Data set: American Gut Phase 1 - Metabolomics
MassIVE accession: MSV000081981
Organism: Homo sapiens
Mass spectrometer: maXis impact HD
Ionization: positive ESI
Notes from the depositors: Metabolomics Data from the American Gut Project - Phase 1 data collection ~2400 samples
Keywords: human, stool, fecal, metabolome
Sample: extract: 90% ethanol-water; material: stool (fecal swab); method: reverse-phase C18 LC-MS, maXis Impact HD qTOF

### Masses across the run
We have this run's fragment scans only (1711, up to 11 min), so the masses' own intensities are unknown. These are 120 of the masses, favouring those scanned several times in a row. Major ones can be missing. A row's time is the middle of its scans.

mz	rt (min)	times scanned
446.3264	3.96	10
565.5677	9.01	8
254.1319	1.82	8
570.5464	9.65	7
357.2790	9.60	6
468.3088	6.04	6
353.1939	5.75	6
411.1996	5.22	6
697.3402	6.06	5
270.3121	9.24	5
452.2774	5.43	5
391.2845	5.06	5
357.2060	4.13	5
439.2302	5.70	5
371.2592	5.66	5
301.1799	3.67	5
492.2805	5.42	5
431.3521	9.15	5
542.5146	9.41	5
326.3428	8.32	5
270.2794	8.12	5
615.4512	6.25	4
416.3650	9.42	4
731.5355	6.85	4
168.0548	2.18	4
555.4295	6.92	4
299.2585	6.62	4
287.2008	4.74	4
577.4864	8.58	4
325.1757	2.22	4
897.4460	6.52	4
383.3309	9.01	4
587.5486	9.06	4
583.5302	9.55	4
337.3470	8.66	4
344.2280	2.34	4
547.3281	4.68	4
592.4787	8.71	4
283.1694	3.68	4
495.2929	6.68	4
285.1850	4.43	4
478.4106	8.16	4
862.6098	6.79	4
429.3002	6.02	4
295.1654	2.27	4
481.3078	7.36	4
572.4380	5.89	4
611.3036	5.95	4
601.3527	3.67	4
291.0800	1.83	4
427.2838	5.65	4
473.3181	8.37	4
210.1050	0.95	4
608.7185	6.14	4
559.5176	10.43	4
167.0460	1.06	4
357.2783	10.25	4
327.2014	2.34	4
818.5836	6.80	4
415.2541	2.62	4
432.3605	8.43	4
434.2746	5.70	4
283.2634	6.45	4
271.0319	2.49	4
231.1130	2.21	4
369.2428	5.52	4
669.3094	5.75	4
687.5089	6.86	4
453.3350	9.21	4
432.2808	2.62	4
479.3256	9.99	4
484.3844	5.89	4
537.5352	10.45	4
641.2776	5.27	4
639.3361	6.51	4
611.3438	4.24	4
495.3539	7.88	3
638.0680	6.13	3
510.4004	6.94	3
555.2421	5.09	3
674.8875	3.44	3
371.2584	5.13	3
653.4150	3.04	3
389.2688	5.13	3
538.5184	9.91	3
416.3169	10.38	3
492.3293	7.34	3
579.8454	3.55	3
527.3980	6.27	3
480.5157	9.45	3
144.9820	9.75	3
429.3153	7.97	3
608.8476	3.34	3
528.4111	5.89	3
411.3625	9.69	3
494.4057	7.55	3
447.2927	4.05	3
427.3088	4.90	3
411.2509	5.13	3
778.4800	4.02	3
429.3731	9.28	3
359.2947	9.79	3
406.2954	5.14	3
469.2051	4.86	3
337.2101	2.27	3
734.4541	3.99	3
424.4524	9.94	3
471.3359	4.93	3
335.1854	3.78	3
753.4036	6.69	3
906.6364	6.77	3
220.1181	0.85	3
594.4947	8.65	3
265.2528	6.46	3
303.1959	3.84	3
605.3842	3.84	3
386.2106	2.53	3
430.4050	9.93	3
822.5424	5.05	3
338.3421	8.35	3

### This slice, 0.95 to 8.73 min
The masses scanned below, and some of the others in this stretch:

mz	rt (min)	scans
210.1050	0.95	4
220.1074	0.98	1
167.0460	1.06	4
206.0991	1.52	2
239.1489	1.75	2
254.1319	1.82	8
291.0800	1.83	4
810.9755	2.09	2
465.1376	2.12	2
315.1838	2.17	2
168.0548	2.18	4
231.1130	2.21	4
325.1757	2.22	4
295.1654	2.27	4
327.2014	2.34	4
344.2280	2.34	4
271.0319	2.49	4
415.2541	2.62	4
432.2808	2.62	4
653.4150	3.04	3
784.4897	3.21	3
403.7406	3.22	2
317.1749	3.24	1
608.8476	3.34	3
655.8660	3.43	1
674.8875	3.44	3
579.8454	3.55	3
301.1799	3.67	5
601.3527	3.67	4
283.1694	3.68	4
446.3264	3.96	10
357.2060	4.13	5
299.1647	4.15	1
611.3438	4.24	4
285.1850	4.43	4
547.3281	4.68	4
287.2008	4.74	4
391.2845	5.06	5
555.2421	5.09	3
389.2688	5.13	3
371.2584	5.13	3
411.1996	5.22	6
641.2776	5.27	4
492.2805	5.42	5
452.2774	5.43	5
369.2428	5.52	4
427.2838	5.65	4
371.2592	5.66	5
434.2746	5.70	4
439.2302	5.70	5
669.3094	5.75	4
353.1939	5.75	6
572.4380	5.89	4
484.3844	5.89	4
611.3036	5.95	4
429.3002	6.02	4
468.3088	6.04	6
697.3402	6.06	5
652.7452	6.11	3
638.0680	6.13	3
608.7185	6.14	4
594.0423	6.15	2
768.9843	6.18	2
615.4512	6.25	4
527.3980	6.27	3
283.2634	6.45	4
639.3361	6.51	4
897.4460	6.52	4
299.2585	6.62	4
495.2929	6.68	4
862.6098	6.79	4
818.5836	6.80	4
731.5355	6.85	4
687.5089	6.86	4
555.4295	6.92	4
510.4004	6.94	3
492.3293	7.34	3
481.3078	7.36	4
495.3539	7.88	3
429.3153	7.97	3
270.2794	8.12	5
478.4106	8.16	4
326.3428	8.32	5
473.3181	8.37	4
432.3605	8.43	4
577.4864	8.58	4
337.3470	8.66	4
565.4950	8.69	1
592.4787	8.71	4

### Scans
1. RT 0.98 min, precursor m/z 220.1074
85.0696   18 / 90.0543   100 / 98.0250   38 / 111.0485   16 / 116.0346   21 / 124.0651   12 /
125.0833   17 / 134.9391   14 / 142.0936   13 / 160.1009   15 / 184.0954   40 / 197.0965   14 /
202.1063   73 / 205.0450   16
Low-mass fragments fit 90.0543 C3H8NO2+. No formula scored well. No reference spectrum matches.

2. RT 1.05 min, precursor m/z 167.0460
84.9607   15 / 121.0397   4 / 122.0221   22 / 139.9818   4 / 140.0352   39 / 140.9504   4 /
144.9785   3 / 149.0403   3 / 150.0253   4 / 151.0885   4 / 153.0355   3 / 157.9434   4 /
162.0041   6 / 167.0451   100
Precursor loses HCN to 140.0352, CH2O2 to 121.0397. Ion C7H7N2O3+, likely [M+H]+ of C7H6N2O3; structure open.

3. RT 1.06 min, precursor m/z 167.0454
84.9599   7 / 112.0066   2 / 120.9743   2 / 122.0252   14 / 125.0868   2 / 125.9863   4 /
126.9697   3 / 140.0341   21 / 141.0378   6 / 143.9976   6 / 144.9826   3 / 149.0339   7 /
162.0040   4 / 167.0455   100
Precursor loses HCN to 140.0341, CH3NO to 122.0252. Ion formula C7H7N2O3+; adduct and structure open. This scan alone may not settle the call.

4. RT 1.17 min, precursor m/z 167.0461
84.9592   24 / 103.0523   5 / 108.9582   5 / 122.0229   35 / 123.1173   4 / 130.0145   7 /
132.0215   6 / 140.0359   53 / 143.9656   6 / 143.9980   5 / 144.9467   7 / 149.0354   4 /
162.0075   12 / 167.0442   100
Reads as calcium adduct ion (CaC4H12N2ONa+). (p = 0.60)

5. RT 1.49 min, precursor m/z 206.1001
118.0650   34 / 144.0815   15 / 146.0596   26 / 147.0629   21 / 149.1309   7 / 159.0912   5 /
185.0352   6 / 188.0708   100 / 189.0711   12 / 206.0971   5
Low-mass fragments fit 144.0815 C10H10N+, 118.0650 C8H8N+. No formula scored well. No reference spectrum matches.

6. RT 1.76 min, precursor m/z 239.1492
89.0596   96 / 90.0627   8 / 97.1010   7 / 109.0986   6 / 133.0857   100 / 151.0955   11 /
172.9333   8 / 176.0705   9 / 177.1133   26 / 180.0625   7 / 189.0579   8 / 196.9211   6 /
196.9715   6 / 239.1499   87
Likely pentaethylene glycol, OCCOCCOCCOCCOCCO (C10H22O6, [M+H]+). This scan alone may not settle the call. (p = 0.86).
Possible structures for C10H22O6 [M+H]+ (probability):
  pentaethylene glycol, OCCOCCOCCOCCOCCO, p=86%
  none of these, p=14%

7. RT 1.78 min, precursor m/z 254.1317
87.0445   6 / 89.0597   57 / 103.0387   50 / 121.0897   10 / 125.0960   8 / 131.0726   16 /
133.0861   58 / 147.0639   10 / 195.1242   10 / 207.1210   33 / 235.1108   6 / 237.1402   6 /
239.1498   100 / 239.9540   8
No formula scored well. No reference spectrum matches.

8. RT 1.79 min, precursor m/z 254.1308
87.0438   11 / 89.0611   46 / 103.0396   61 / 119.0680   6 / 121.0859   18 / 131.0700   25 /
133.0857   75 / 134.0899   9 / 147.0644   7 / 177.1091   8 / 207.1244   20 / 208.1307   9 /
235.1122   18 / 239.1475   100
No formula scored well. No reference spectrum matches.

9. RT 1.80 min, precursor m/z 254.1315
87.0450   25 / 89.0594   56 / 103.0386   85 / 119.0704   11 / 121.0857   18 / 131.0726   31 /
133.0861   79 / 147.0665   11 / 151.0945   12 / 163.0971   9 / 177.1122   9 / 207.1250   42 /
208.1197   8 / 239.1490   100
No formula scored well. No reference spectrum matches.

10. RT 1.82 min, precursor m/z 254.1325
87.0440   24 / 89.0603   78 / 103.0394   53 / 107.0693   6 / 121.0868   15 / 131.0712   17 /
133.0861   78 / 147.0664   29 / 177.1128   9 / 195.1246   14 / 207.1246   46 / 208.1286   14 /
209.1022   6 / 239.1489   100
No formula scored well. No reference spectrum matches.

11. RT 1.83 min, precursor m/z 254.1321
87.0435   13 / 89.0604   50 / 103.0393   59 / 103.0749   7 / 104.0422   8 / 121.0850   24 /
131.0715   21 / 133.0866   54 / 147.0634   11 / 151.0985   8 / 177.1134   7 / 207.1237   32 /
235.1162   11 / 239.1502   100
No formula scored well. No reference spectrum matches.

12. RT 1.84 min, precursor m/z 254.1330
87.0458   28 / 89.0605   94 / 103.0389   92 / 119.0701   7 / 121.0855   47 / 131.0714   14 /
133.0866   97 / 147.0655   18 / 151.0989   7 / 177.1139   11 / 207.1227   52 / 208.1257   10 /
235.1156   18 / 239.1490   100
Reads as magnesium adduct ion (MgC8H21N3O3Na+). (p = 0.52)

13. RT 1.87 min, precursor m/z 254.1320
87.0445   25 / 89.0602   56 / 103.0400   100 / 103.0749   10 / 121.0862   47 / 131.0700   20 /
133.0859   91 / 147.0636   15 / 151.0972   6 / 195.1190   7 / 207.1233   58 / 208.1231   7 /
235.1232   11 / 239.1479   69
No formula scored well. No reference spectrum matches.

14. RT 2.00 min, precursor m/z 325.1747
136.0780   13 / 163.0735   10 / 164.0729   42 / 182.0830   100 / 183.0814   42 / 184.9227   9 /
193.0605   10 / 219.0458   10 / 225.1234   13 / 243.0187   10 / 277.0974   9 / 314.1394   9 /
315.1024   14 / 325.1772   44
Ion formula probably C16H25N2O5+. This scan alone may not settle the call. Much of the strong signal is not assigned to this ion.

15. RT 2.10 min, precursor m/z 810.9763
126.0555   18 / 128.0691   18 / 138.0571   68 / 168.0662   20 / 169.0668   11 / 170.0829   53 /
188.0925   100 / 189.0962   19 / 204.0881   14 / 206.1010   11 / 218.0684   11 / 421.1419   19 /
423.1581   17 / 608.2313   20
Low-mass fragments fit 168.0662 C8H10NO3+, 126.0555 C6H8NO2+. No formula scored well. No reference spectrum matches.

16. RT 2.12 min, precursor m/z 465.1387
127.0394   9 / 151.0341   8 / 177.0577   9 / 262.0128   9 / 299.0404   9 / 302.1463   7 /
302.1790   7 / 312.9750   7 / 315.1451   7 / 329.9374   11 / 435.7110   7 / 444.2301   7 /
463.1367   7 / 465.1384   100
Ion formula probably C20H26NaO11+. This scan alone may not settle the call.

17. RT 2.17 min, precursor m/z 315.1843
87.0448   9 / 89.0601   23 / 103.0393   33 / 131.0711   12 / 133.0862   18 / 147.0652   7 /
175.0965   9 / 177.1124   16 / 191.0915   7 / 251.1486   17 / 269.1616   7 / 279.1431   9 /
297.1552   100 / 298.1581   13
Reads as magnesium adduct ion (MgC15H31O3S+). (p = 0.50)

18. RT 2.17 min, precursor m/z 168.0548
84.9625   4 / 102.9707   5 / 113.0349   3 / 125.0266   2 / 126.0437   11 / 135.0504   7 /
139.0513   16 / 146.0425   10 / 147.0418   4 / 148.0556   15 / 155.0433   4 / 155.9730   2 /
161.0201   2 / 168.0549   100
Precursor loses C2H2O to 126.0437. Low-mass fragments fit 113.0349 C4H5N2O2+. No formula scored well. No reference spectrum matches.

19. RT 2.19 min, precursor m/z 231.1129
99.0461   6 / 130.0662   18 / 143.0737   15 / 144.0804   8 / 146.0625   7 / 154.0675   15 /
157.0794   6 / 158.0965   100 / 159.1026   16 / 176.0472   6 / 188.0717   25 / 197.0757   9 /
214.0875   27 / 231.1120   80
Precursor loses NH3 to 214.0875. Likely Tetrahydroharman-3-carboxylic acid, CC1NC(C(=O)O)Cc2c1[nH]c1ccccc21 (C13H14N2O2, [M+H]+). This scan alone may not settle the call. (p = 0.80).
Possible structures for C13H14N2O2 [M+H]+ (probability):
  Tetrahydroharman-3-carboxylic acid, CC1NC(C(=O)O)Cc2c1[nH]c1ccccc21, p=80%
  none of these, p=20%

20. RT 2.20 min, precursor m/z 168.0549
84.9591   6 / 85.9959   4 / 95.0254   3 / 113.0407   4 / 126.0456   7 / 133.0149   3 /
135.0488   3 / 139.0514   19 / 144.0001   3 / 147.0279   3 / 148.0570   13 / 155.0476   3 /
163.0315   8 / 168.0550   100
Precursor loses C2H2O to 126.0456. No formula scored well. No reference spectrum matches.

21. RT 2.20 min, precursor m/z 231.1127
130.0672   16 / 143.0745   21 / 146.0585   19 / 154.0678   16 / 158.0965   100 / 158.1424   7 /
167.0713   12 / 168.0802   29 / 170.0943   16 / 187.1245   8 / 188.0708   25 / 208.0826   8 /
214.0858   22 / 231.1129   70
Precursor loses NH3 to 214.0858. Likely Tetrahydroharman-3-carboxylic acid, CC1NC(C(=O)O)Cc2c1[nH]c1ccccc21 (C13H14N2O2, [M+H]+). (p = 0.80). Class: Harmala alkaloids. This scan alone may not settle the call.
Possible structures for C13H14N2O2 [M+H]+ (probability):
  Tetrahydroharman-3-carboxylic acid, CC1NC(C(=O)O)Cc2c1[nH]c1ccccc21, p=80%
  none of these, p=20%

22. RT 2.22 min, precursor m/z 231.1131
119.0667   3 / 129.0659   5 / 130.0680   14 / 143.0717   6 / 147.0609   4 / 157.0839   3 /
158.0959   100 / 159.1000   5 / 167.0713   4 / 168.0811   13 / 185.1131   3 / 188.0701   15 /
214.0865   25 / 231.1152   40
Precursor loses NH3 to 214.0865. [M+H]+ of C13H14N2O2; best candidate, uncertain: Tetrahydroharman-3-carboxylic acid, CC1NC(C(=O)O)Cc2c1[nH]c1ccccc21. This scan alone may not settle the call. (p = 0.68).
Possible structures for C13H14N2O2 [M+H]+ (probability):
  Tetrahydroharman-3-carboxylic acid, CC1NC(C(=O)O)Cc2c1[nH]c1ccccc21, p=68%
  CC1c2c([nH]c3ccccc23)CNC1C(=O)O, p=3%
  none of these, p=29%

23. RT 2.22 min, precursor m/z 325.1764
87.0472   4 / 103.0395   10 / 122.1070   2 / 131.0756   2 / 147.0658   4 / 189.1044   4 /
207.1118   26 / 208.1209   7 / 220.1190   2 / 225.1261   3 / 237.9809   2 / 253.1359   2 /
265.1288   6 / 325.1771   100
Ion C16H25N2O5+, likely [M+H]+ of C16H24N2O5; structure open. This scan alone may not settle the call. (p = 0.73)

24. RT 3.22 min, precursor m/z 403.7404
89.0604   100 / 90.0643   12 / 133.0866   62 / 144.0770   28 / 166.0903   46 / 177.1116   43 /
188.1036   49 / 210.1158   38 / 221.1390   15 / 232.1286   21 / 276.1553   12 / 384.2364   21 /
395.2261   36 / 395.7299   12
Low-mass fragments fit 89.0604 C4H9O2+. Possible markers: 89.0604 (polyethylene glycol unit). No formula scored well. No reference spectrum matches.

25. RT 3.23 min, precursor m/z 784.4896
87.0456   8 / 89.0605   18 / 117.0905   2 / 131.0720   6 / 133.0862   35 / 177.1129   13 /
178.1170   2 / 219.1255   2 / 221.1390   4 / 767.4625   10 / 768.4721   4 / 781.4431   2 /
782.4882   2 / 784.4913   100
Precursor loses NH3 to 767.4625. Likely HO-PEG17-OH, OCCOCCOCCOCCOCCOCCOCCOCCOCCOCCOCCOCCOCCOCCOCCOCCOCCO (C34H70O18, [M+NH4]+). (p = 0.79).
Possible structures for C34H70O18 [M+NH4]+ (probability):
  HO-PEG17-OH, OCCOCCOCCOCCOCCOCCOCCOCCOCCOCCOCCOCCOCCOCCOCCOCCOCCO, p=79%
  none of these, p=21%

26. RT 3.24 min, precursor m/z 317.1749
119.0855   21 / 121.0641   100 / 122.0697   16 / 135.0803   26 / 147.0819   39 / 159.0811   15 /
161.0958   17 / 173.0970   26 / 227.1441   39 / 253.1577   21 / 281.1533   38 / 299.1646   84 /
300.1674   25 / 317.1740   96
Precursor loses H2O to 299.1646, 2 H2O to 281.1533. Ion C19H25O4+, likely [M+H]+ of C19H24O4; structure open. (p = 0.82).
Possible structures for C19H24O4 [M+H]+ (probability):
  CC12CCC3C(CCC4=CC(=O)C=CC43C)C1CC(O)C(=O)O2, p=21%
  CC12CC(O)C3C(CCC4=CC(=O)C=CC43C)C1CCC(=O)O2, p=14%
  CC12CCC3C(CCC4=CC(=O)C=CC43C)C1C(O)CC(=O)O2, p=9%
  CC12C=CC(=O)C=C1CCC1C2C(O)CC2(C)C(=O)C(O)CC12, p=4%
  none of these, p=52%

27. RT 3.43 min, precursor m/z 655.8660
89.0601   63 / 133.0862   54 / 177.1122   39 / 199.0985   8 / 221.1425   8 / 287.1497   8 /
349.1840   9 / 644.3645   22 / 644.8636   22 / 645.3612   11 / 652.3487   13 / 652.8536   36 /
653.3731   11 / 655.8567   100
Low-mass fragments fit 89.0601 C4H9O2+. Possible markers: 89.0601 (polyethylene glycol unit). No formula scored well. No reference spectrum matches.

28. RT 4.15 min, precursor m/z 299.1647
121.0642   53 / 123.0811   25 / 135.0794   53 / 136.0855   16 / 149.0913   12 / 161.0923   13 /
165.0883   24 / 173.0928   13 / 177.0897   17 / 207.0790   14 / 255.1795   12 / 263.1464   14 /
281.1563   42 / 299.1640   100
Assigned ions: 123.0811 C8H11O+, 121.0642 C8H9O+. Ion formula C19H23O3+; adduct and structure open.

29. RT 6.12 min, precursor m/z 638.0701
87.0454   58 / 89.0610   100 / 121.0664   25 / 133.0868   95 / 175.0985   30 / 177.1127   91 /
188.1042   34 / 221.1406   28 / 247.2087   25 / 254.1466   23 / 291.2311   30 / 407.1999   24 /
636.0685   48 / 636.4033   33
No formula scored well. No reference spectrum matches.

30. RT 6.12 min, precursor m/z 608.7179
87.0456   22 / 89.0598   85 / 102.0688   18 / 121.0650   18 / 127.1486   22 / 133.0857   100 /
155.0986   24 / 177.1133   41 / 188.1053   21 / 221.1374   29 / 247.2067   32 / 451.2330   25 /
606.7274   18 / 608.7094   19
Low-mass fragments fit 127.1486 C9H19+, 89.0598 C4H9O2+. Possible markers: 89.0598 (polyethylene glycol unit). No formula scored well. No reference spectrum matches.

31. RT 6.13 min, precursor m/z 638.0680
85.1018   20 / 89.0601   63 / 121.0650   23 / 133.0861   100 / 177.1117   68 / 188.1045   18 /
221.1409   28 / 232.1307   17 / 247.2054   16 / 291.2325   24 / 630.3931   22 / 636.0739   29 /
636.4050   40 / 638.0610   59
Low-mass fragments fit 89.0601 C4H9O2+, 85.1018 C6H13+. Possible markers: 89.0601 (polyethylene glycol unit). No formula scored well. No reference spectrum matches.

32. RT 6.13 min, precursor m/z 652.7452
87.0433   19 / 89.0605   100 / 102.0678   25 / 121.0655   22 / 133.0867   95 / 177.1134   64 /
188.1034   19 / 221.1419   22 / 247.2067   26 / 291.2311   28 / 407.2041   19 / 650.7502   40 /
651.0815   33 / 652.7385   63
Low-mass fragments fit 121.0655 C8H9O+, 89.0605 C4H9O2+, 87.0433 C4H7O2+. Possible markers: 89.0605 (polyethylene glycol unit). No formula scored well. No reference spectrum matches.

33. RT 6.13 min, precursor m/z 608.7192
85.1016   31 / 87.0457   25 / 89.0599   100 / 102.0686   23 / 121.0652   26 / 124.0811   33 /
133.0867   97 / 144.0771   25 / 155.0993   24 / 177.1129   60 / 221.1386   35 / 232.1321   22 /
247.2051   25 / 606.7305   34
Low-mass fragments fit 89.0599 C4H9O2+, 85.1016 C6H13+. Possible markers: 89.0599 (polyethylene glycol unit). No formula scored well. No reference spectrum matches.

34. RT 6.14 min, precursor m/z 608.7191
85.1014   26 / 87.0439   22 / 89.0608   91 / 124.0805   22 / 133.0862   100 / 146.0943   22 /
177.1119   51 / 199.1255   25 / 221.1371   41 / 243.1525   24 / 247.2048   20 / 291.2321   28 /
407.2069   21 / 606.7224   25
Low-mass fragments fit 89.0608 C4H9O2+, 87.0439 C4H7O2+, 85.1014 C6H13+. Possible markers: 89.0608 (polyethylene glycol unit). No formula scored well. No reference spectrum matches.

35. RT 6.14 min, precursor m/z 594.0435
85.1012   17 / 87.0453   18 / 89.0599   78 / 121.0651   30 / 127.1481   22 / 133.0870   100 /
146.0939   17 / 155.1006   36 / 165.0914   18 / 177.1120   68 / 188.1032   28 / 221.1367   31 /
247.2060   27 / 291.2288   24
Low-mass fragments fit 127.1481 C9H19+, 89.0599 C4H9O2+, 85.1012 C6H13+. Possible markers: 89.0599 (polyethylene glycol unit). No formula scored well. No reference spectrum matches.

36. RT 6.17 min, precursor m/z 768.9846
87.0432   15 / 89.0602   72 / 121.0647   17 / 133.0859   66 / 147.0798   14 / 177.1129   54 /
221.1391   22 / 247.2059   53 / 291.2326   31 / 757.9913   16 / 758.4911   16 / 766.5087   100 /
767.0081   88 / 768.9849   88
Low-mass fragments fit 89.0602 C4H9O2+. Possible markers: 89.0602 (polyethylene glycol unit). No formula scored well. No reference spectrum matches.

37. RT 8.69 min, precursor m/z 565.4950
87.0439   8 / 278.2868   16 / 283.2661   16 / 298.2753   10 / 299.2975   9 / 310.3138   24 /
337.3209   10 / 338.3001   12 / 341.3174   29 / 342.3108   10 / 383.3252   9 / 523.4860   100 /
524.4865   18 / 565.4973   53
Precursor loses C2H2O to 523.4860. Low-mass fragments fit 87.0439 C4H7O2+. Tentative formulas, best first: C34H65N2O4+ 0.11. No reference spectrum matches.

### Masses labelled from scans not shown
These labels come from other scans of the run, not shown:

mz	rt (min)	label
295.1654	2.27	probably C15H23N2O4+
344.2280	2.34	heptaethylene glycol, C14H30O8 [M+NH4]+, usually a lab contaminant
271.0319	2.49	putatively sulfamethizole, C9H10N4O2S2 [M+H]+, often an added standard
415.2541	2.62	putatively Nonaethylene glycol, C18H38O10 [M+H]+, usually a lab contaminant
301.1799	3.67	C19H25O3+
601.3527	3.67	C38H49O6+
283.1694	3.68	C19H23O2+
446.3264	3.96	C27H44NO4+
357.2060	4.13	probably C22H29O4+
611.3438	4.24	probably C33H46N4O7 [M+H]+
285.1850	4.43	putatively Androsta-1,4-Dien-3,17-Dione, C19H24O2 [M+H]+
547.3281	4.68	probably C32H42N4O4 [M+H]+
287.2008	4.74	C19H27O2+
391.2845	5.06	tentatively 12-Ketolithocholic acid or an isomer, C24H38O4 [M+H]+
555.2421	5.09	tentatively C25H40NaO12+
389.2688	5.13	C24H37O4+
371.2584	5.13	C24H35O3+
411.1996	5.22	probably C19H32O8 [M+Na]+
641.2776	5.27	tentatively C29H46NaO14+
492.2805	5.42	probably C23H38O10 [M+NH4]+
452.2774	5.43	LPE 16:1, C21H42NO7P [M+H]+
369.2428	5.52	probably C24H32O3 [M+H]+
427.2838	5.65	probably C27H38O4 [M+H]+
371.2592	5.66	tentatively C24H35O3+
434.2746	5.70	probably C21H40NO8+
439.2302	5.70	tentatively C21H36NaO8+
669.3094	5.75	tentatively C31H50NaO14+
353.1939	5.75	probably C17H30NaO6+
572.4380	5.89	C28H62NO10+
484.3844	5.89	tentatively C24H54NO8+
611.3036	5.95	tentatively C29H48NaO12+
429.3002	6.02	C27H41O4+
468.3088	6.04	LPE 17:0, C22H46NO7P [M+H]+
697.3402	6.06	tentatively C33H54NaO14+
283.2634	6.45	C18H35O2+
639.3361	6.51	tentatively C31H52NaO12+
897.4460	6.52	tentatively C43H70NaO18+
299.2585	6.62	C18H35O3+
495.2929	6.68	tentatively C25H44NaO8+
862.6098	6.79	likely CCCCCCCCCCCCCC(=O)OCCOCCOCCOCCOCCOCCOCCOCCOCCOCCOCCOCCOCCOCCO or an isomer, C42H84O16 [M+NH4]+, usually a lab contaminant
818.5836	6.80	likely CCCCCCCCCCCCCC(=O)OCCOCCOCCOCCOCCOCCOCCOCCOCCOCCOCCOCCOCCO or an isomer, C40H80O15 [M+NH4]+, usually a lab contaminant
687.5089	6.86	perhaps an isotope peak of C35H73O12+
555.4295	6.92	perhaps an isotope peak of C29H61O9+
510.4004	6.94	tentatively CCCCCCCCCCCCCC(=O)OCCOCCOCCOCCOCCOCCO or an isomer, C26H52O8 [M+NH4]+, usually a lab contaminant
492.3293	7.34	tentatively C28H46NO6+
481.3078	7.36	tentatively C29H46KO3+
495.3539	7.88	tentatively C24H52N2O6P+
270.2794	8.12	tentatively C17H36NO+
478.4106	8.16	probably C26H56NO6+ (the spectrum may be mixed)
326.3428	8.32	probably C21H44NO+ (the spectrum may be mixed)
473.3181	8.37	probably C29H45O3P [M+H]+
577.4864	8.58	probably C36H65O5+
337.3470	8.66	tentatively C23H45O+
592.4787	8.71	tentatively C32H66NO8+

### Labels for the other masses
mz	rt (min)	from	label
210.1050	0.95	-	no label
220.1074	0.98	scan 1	no label
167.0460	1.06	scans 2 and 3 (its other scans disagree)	probably C7H6N2O3 [M+H]+
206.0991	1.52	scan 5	no label
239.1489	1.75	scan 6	likely pentaethylene glycol, C10H22O6 [M+H]+, usually a lab contaminant
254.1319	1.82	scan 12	probably a magnesium adduct ion
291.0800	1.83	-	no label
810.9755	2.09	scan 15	no label
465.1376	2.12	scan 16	tentatively C20H26NaO11+
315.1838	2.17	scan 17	probably a magnesium adduct ion
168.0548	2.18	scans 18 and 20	no label
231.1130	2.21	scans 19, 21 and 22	likely Tetrahydroharman-3-carboxylic acid, C13H14N2O2 [M+H]+
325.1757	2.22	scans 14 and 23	probably C16H24N2O5 [M+H]+
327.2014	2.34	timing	probably [M+H]+ of the molecule that gives 344.2280 (heptaethylene glycol), usually a lab contaminant
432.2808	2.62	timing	probably [M+NH4]+ of the molecule that gives 415.2541 (putatively Nonaethylene glycol), usually a lab contaminant
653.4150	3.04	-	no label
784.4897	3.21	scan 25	likely HO-PEG17-OH, C34H70O18 [M+NH4]+, usually a lab contaminant
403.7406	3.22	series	likely an ethoxylated polymer, one of a series 44.026 Da apart in neutral mass
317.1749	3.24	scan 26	probably C19H24O4 [M+H]+
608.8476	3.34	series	likely an ethoxylated polymer, one of a series 44.026 Da apart in neutral mass
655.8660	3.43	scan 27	no label
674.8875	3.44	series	likely an ethoxylated polymer, one of a series 44.026 Da apart in neutral mass
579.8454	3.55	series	likely an ethoxylated polymer, one of a series 44.026 Da apart in neutral mass
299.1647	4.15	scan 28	probably C19H23O3+
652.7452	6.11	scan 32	no label
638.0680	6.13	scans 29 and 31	no label
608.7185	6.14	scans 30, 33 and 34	no label
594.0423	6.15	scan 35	no label
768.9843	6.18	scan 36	no label
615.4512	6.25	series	likely an ethoxylated polymer, one of a series 44.026 Da apart in neutral mass
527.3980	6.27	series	likely an ethoxylated polymer, one of a series 44.026 Da apart in neutral mass
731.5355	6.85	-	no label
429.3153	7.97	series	likely an ethoxylated polymer, one of a series 44.026 Da apart in neutral mass
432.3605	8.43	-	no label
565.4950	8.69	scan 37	no label

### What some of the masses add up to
- At 2.34 min, 2 masses probably come from one molecule, heptaethylene glycol (C14H30O8), usually a lab contaminant: 344.2280 [M+NH4]+ and 327.2014 [M+H]+.
- At 2.62 min, 2 masses probably come from one molecule, putatively Nonaethylene glycol (C18H38O10), usually a lab contaminant: 415.2541 [M+H]+ and 432.2808 [M+NH4]+.